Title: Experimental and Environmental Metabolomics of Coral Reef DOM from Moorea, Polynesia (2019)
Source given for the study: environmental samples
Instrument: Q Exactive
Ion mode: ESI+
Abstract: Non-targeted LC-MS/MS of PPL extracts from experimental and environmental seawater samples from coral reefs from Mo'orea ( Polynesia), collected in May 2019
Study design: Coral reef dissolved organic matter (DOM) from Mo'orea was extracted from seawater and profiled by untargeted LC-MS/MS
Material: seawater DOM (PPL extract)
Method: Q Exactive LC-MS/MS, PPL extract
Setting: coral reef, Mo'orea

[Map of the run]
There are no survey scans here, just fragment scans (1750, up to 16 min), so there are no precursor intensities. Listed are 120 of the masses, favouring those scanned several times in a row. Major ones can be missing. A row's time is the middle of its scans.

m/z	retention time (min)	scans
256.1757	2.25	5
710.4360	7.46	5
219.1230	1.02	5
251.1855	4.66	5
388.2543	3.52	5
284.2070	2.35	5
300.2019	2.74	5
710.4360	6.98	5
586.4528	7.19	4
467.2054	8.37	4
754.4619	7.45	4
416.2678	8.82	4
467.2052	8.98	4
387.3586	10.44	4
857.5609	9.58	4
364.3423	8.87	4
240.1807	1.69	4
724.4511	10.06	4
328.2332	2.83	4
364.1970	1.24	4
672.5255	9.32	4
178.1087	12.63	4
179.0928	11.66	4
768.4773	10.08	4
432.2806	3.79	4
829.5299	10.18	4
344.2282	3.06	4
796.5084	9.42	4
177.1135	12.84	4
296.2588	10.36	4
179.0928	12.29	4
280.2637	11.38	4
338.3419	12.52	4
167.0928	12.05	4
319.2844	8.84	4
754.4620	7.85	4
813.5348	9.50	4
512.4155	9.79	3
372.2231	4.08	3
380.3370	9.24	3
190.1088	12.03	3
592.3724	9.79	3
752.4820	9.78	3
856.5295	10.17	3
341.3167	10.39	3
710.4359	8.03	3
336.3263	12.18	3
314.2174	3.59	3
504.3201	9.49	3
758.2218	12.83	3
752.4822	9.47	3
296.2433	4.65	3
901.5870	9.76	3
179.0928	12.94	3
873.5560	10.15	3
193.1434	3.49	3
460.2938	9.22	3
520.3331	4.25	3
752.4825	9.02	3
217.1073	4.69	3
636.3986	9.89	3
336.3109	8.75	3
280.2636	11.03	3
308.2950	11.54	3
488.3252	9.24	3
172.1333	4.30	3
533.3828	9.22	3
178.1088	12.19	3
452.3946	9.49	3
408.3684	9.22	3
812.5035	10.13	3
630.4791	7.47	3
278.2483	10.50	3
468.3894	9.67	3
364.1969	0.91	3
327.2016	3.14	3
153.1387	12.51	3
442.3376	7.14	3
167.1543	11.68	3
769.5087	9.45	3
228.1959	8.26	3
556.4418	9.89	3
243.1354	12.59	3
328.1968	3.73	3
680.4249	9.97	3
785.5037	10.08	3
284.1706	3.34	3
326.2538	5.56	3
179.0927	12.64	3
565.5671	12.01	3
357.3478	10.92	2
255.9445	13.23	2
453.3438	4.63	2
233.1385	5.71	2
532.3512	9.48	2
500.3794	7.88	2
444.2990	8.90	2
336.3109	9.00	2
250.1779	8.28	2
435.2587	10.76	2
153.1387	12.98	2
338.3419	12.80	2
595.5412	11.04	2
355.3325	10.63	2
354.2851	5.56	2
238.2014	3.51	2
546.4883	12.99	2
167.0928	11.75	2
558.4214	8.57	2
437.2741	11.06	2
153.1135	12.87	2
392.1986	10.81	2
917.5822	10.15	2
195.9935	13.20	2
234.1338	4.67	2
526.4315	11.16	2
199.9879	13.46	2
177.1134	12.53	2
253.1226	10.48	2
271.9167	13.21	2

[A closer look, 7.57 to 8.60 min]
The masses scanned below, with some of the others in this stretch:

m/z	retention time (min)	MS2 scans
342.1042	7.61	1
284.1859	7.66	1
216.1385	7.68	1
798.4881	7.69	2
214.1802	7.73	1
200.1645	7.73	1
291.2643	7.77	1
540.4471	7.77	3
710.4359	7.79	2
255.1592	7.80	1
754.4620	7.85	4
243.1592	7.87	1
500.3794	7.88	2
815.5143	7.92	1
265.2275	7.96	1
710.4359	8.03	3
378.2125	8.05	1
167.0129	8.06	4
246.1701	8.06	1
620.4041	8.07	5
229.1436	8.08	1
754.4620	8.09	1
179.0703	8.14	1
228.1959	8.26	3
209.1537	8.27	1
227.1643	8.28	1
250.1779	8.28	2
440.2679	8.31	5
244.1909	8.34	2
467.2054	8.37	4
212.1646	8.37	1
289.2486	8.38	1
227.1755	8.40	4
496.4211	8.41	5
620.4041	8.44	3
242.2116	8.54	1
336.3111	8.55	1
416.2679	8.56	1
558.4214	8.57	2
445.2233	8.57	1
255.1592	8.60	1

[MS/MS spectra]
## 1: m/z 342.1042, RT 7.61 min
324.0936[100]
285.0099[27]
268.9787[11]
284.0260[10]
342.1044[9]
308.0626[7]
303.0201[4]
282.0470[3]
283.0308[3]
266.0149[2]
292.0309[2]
Mass differences fit H2O to 324.0936. Formula candidates: C12H24NO6S2+, score 0.08.

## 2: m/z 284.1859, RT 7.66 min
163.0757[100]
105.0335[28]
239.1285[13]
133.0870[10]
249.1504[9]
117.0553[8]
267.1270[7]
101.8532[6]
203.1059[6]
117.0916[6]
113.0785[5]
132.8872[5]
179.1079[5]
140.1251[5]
Mass differences fit C2H7N to 239.1285. Fragment formulas: 239.1285 C13H19O4+, 203.1059 C13H15O2+, 117.0553 C5H9O3+, 105.0335 C7H5O+. Tentative composition C15H26NO4+. Much of the strong signal is not assigned to this ion.

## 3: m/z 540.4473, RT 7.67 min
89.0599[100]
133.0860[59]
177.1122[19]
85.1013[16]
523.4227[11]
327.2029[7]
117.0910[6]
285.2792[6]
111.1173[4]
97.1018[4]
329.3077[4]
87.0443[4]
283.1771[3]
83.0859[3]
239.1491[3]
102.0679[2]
Tentatively CCCCCCCCCCCCCCOCCOCCOCCOCCOCCOCCOCCO or a related isomer (C28H58O8, [M+NH4]+). Likely class: Organooxygen compounds.
Chance of each structure for C28H58O8 [M+NH4]+: CCCCCCCCCCCCCCOCCOCCOCCOCCOCCOCCOCCO, p=32% | not listed, p=68%

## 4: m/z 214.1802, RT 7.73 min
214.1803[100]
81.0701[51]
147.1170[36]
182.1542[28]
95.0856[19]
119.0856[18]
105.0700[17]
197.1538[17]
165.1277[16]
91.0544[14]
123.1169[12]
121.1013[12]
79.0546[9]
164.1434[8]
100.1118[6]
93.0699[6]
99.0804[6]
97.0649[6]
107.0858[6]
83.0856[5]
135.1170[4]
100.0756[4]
The ion is C12H24NO2+.

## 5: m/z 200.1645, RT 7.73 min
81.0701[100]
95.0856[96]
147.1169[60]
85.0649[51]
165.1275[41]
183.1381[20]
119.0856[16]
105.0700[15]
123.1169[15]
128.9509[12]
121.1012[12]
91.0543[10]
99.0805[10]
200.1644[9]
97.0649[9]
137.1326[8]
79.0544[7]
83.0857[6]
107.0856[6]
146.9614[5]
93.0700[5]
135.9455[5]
Peaks explained: 95.0856 C7H11+, 81.0701 C6H9+. The ion is C11H22NO2+.

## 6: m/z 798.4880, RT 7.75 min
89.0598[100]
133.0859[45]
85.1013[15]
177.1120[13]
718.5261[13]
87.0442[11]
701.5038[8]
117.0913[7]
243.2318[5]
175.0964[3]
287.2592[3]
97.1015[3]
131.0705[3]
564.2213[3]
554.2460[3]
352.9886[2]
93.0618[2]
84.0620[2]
Fragments with one fitting formula: 133.0859 C6H13O3+, 117.0913 C6H13O2+, 89.0598 C4H9O2+, 87.0442 C4H7O2+, 85.1013 C6H13+. Possible markers: 133.0859 (polyethylene glycol unit), 89.0598 (polyethylene glycol unit).

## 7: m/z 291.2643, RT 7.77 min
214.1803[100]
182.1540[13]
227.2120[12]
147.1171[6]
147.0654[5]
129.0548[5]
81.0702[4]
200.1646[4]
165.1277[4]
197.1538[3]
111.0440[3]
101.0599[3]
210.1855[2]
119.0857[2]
Formula candidates: C15H35N2O3+, score 0.09.

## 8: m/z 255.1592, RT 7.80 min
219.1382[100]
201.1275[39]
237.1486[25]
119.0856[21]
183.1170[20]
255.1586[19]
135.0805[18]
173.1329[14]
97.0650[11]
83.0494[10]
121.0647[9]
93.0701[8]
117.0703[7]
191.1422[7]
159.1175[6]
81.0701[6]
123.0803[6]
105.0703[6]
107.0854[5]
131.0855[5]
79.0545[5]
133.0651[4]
The ion is C14H23O4+.

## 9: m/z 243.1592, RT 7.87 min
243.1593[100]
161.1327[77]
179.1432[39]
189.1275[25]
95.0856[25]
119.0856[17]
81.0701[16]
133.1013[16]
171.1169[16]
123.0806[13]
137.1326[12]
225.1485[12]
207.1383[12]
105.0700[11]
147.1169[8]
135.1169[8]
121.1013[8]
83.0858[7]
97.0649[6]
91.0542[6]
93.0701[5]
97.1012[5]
Mass differences fit H2O to 225.1485, 2 H2O to 207.1383, 3 H2O to 189.1275, CH2O2 + H2O to 179.1432. Assigned product ions: 179.1432 C12H19O+, 161.1327 C12H17+. Tentatively the lipid FA 13:2;O2 (C13H22O4, [M+H]+).

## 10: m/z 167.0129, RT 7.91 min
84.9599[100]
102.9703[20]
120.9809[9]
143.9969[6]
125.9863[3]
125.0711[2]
Reads as inorganic or metal-containing ion.

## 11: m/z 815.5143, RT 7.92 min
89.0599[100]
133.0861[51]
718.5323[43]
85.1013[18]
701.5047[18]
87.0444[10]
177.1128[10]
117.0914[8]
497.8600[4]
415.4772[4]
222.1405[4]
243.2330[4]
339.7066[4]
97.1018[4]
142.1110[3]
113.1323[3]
Fragments with one fitting formula: 133.0861 C6H13O3+, 117.0914 C6H13O2+, 89.0599 C4H9O2+, 87.0444 C4H7O2+, 85.1013 C6H13+. Possible markers: 133.0861 (polyethylene glycol unit), 89.0599 (polyethylene glycol unit).

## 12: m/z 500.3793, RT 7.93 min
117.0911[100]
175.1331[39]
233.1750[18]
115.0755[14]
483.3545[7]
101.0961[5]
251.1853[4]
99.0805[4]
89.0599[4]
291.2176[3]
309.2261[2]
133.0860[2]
[M+NH4]+ of C24H50O9, probably PPG (8), CC(O)COC(C)COC(C)COC(C)COC(C)COC(C)COC(C)COC(C)CO. Likely class: Organooxygen compounds.
Chance of each structure for C24H50O9 [M+NH4]+: PPG (8), CC(O)COC(C)COC(C)COC(C)COC(C)COC(C)COC(C)COC(C)CO, p=77% | OCCCOCCCOCCCOCCCOCCCOCCCOCCCOCCCO, p=5% | CC(O)COC(C)COC(C)COC(C)COCC(C)OCC(C)OCC(C)OCC(C)O, p=4% | not listed, p=14%

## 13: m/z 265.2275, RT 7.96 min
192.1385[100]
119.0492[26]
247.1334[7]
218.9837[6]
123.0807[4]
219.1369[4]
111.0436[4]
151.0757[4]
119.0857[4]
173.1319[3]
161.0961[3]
Tentative composition C16H29N2O+. This spectrum alone may not be enough to confirm it.

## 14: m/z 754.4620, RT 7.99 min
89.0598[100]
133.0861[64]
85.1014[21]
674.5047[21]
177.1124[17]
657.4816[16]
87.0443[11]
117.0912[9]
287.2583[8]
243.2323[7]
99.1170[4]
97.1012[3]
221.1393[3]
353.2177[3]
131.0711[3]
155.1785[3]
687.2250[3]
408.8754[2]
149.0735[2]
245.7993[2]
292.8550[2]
Mass differences fit SO3 to 674.5047. C33H72NO15S+; most likely C33H68O15S as [M+NH4]+. No structure assigned.
Chance of each structure for C33H68O15S [M+NH4]+: CCCCCCCCCCCOCCOCCOCCOCCOCCOCCOCCOCCOCCOCCOCCOS(=O)(=O)O (in silico), p=16% | not listed, p=84%

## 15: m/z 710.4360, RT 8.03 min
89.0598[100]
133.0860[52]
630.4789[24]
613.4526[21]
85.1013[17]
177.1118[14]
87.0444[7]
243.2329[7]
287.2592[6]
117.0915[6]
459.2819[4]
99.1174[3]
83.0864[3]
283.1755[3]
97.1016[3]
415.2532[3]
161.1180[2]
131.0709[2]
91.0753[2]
Mass differences fit SO3 to 630.4789. Fragments with one fitting formula: 133.0860 C6H13O3+, 117.0915 C6H13O2+, 89.0598 C4H9O2+, 87.0444 C4H7O2+, 85.1013 C6H13+. Possible markers: 133.0860 (polyethylene glycol unit), 89.0598 (polyethylene glycol unit).

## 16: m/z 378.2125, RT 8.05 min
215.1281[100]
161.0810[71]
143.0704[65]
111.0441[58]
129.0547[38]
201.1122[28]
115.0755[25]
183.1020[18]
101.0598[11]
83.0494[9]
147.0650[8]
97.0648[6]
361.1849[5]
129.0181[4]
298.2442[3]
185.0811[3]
Fragments: 215.1281 C11H19O4+, 161.0810 C7H13O4+, 143.0704 C7H11O3+, 111.0441 C6H7O2+. C17H32NO8+; most likely C17H28O8 as [M+NH4]+. No structure assigned. Likely class: Carboxylic acids and derivatives.
Chance of each structure for C17H28O8 [M+NH4]+: COC(=O)CCCCC(=O)OCCCCOC(=O)CCCCC(=O)O (in silico), p=7% | O=C(O)CCCCCC(=O)OCCCCOC(=O)CCCCC(=O)O (in silico), p=4% | not listed, p=89%

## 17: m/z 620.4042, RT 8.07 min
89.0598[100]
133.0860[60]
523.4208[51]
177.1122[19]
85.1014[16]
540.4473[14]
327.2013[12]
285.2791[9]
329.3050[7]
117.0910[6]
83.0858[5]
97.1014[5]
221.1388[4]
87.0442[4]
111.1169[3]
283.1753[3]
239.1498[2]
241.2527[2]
Mass differences fit SO3 to 540.4473. Assigned product ions: 523.4208 C28H59O8+, 133.0860 C6H13O3+, 89.0598 C4H9O2+. Tentatively CCCCCCCCCCCCCCOCCOCCOCCOCCOCCOCCOCCOS(=O)(=O)O or a related isomer (C28H58O11S, [M+NH4]+). Likely class: Organic sulfuric acids and derivatives.
Chance of each structure for C28H58O11S [M+NH4]+: CCCCCCCCCCCCCCOCCOCCOCCOCCOCCOCCOCCOS(=O)(=O)O, p=43% | not listed, p=57%

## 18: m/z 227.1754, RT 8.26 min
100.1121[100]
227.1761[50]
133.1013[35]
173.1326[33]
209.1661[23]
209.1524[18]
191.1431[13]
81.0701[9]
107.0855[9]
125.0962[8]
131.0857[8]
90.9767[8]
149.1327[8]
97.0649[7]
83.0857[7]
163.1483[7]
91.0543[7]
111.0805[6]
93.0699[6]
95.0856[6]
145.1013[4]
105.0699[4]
Mass differences fit H2O to 209.1661. Assigned product ions: 133.1013 C10H13+, 100.1121 C6H14N+. C12H23N2O2+; most likely C12H22N2O2 as [M+H]+. No structure assigned.
Chance of each structure for C12H22N2O2 [M+H]+: 1,8-diazacyclotetradecane-2,7-dione, O=C1CCCCC(=O)NCCCCCCN1, p=29% | not listed, p=71%

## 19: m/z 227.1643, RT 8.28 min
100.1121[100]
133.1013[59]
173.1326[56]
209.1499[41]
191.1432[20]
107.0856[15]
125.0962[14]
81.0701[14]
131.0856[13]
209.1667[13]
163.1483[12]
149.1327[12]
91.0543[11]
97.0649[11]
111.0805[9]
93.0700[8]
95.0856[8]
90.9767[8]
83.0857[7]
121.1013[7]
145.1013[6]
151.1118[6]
Mass differences fit 2 H2O to 191.1432, 3 H2O to 173.1326, CH2O2 + H2O to 163.1483. Peaks explained: 191.1432 C13H19O+, 173.1326 C13H17+, 133.1013 C10H13+. C13H23O3+; most likely C13H22O3 as [M+H]+. No structure assigned.

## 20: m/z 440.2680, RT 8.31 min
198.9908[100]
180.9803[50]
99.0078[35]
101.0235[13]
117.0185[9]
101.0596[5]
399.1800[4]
[M+NH4]+ of C20H38O7S; best candidate, uncertain: Docusate, CCCCC(CC)COC(=O)CC(C(=O)OCC(CC)CCCC)S(=O)(=O)O.
Chance of each structure for C20H38O7S [M+NH4]+: Docusate, CCCCC(CC)COC(=O)CC(C(=O)OCC(CC)CCCC)S(=O)(=O)O, p=59% | 1,4-di(octan-3-yloxy)-1,4-dioxobutane-2-sulfonic acid, CCCCCC(CC)OC(=O)CC(C(=O)OC(CC)CCCCC)S(=O)(=O)O, p=4% | 1,4-dioctoxy-1,4-dioxobutane-2-sulfonic acid, CCCCCCCCOC(=O)CC(C(=O)OCCCCCCCC)S(=O)(=O)O, p=3% | not listed, p=34%

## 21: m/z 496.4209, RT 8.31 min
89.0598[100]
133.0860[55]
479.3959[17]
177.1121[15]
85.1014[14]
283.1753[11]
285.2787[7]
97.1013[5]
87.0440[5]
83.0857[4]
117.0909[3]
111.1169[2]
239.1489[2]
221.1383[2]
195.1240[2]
Tentatively 3,6,9,12,15,18-Hexaoxadotriacontan-1-ol, CCCCCCCCCCCCCCOCCOCCOCCOCCOCCOCCO or a related isomer (C26H54O7, [M+NH4]+). Likely class: Organooxygen compounds.
Chance of each structure for C26H54O7 [M+NH4]+: 3,6,9,12,15,18-Hexaoxadotriacontan-1-ol, CCCCCCCCCCCCCCOCCOCCOCCOCCOCCOCCO, p=36% | not listed, p=64%

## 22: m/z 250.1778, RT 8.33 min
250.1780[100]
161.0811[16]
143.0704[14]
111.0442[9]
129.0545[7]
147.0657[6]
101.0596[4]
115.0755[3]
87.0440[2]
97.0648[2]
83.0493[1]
Tentatively 13-aminotridec-8-enoic acid, NCCCCC=CCCCCCCC(=O)O or a related isomer (C13H25NO2, [M+Na]+). Likely class: Fatty Acyls. Another ion of the same compound would help confirm this.

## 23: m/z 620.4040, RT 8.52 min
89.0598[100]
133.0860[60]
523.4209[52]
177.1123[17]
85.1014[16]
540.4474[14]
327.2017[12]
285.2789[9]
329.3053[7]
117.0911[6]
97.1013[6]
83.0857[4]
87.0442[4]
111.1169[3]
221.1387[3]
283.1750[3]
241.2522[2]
Mass differences fit SO3 to 540.4474. Assigned ions: 523.4209 C28H59O8+, 327.2017 C14H31O8+, 177.1123 C8H17O4+, 133.0860 C6H13O3+, 89.0598 C4H9O2+, 85.1014 C6H13+. Tentatively CCCCCCCCCCCCCCOCCOCCOCCOCCOCCOCCOCCOS(=O)(=O)O or a related isomer (C28H58O11S, [M+NH4]+).
Chance of each structure for C28H58O11S [M+NH4]+: CCCCCCCCCCCCCCOCCOCCOCCOCCOCCOCCOCCOS(=O)(=O)O, p=43% | not listed, p=57%

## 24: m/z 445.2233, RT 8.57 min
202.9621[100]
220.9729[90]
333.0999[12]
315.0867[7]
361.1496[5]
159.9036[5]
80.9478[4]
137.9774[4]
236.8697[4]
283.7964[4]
Fragment formulas: 315.0867 C12H20NaO6S+, 220.9729 C4H6NaO7S+, 202.9621 C4H4NaO6S+. [M+Na]+ of C20H38O7S, probably Docusate, CCCCC(CC)COC(=O)CC(C(=O)OCC(CC)CCCC)S(=O)(=O)O. Likely class: Fatty Acyls.
Chance of each structure for C20H38O7S [M+Na]+: Docusate, CCCCC(CC)COC(=O)CC(C(=O)OCC(CC)CCCC)S(=O)(=O)O, p=88% | not listed, p=12%

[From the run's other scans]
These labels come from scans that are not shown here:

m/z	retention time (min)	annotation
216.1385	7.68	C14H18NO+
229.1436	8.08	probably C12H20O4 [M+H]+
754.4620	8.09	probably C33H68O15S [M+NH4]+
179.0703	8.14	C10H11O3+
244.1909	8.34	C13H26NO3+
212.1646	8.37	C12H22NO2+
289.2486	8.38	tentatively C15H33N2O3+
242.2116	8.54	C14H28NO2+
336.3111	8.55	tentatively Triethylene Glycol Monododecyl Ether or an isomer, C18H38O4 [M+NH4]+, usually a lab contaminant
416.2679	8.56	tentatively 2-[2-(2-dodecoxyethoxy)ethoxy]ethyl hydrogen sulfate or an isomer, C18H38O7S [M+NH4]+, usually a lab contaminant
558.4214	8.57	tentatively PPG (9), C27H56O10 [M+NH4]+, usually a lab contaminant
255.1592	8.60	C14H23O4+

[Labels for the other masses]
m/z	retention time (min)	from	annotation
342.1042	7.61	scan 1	unknown
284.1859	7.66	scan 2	tentatively C15H26NO4+ (the spectrum may be mixed)
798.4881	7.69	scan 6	unknown
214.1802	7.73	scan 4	C12H24NO2+
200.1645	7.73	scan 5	C11H22NO2+
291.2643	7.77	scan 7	unknown
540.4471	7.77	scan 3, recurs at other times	tentatively CCCCCCCCCCCCCCOCCOCCOCCOCCOCCOCCOCCO or an isomer, C28H58O8 [M+NH4]+, usually a lab contaminant (perhaps background, or a peak's tail)
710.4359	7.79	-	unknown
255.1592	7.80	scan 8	C14H23O4+
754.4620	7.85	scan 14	probably C33H68O15S [M+NH4]+
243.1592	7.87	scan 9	tentatively FA 13:2;O2, C13H22O4 [M+H]+
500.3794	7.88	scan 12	likely PPG (8), C24H50O9 [M+NH4]+, usually a lab contaminant
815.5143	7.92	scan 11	unknown
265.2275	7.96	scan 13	tentatively C16H29N2O+
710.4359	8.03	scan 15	unknown
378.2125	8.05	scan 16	probably C17H28O8 [M+NH4]+
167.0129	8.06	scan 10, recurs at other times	probably an inorganic or metal-containing ion (perhaps background, or a peak's tail)
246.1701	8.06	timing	probably [M+NH4]+ of the molecule that gives 229.1436 (C12H20O4)
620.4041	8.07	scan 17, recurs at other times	tentatively CCCCCCCCCCCCCCOCCOCCOCCOCCOCCOCCOCCOS(=O)(=O)O or an isomer, C28H58O11S [M+NH4]+, usually a lab contaminant (perhaps background, or a peak's tail)
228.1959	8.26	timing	probably [M+H]+ of the molecule that gives 250.1779 (tentatively 13-aminotridec-8-enoic acid or an isomer)
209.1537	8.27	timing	probably [M+H-H2O]+ of the molecule that gives 227.1643 (C13H22O3)
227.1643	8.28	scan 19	probably C13H22O3 [M+H]+
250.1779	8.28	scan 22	tentatively 13-aminotridec-8-enoic acid or an isomer, C13H25NO2 [M+Na]+
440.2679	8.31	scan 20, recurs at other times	tentatively Docusate, C20H38O7S [M+NH4]+, usually a lab contaminant (perhaps background, or a peak's tail)
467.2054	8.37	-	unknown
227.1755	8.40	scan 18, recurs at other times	probably C12H22N2O2 [M+H]+ (perhaps background, or a peak's tail)
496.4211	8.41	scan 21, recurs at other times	tentatively 3,6,9,12,15,18-Hexaoxadotriacontan-1-ol or an isomer, C26H54O7 [M+NH4]+, usually a lab contaminant (perhaps background, or a peak's tail)
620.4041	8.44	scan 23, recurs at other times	tentatively CCCCCCCCCCCCCCOCCOCCOCCOCCOCCOCCOCCOS(=O)(=O)O or an isomer, C28H58O11S [M+NH4]+, usually a lab contaminant (perhaps background, or a peak's tail)
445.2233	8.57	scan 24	likely Docusate, C20H38O7S [M+Na]+, usually a lab contaminant

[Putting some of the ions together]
- At 8.08 min, 2 masses probably come from one molecule, C12H20O4: 229.1436 [M+H]+ and 246.1701 [M+NH4]+.
- At 8.28 min, 2 masses probably come from one molecule, C13H22O3: 227.1643 [M+H]+ and 209.1537 [M+H-H2O]+.
- At 8.28 min, 2 masses probably come from one molecule, tentatively 13-aminotridec-8-enoic acid or an isomer (C13H25NO2): 250.1779 [M+Na]+ and 228.1959 [M+H]+.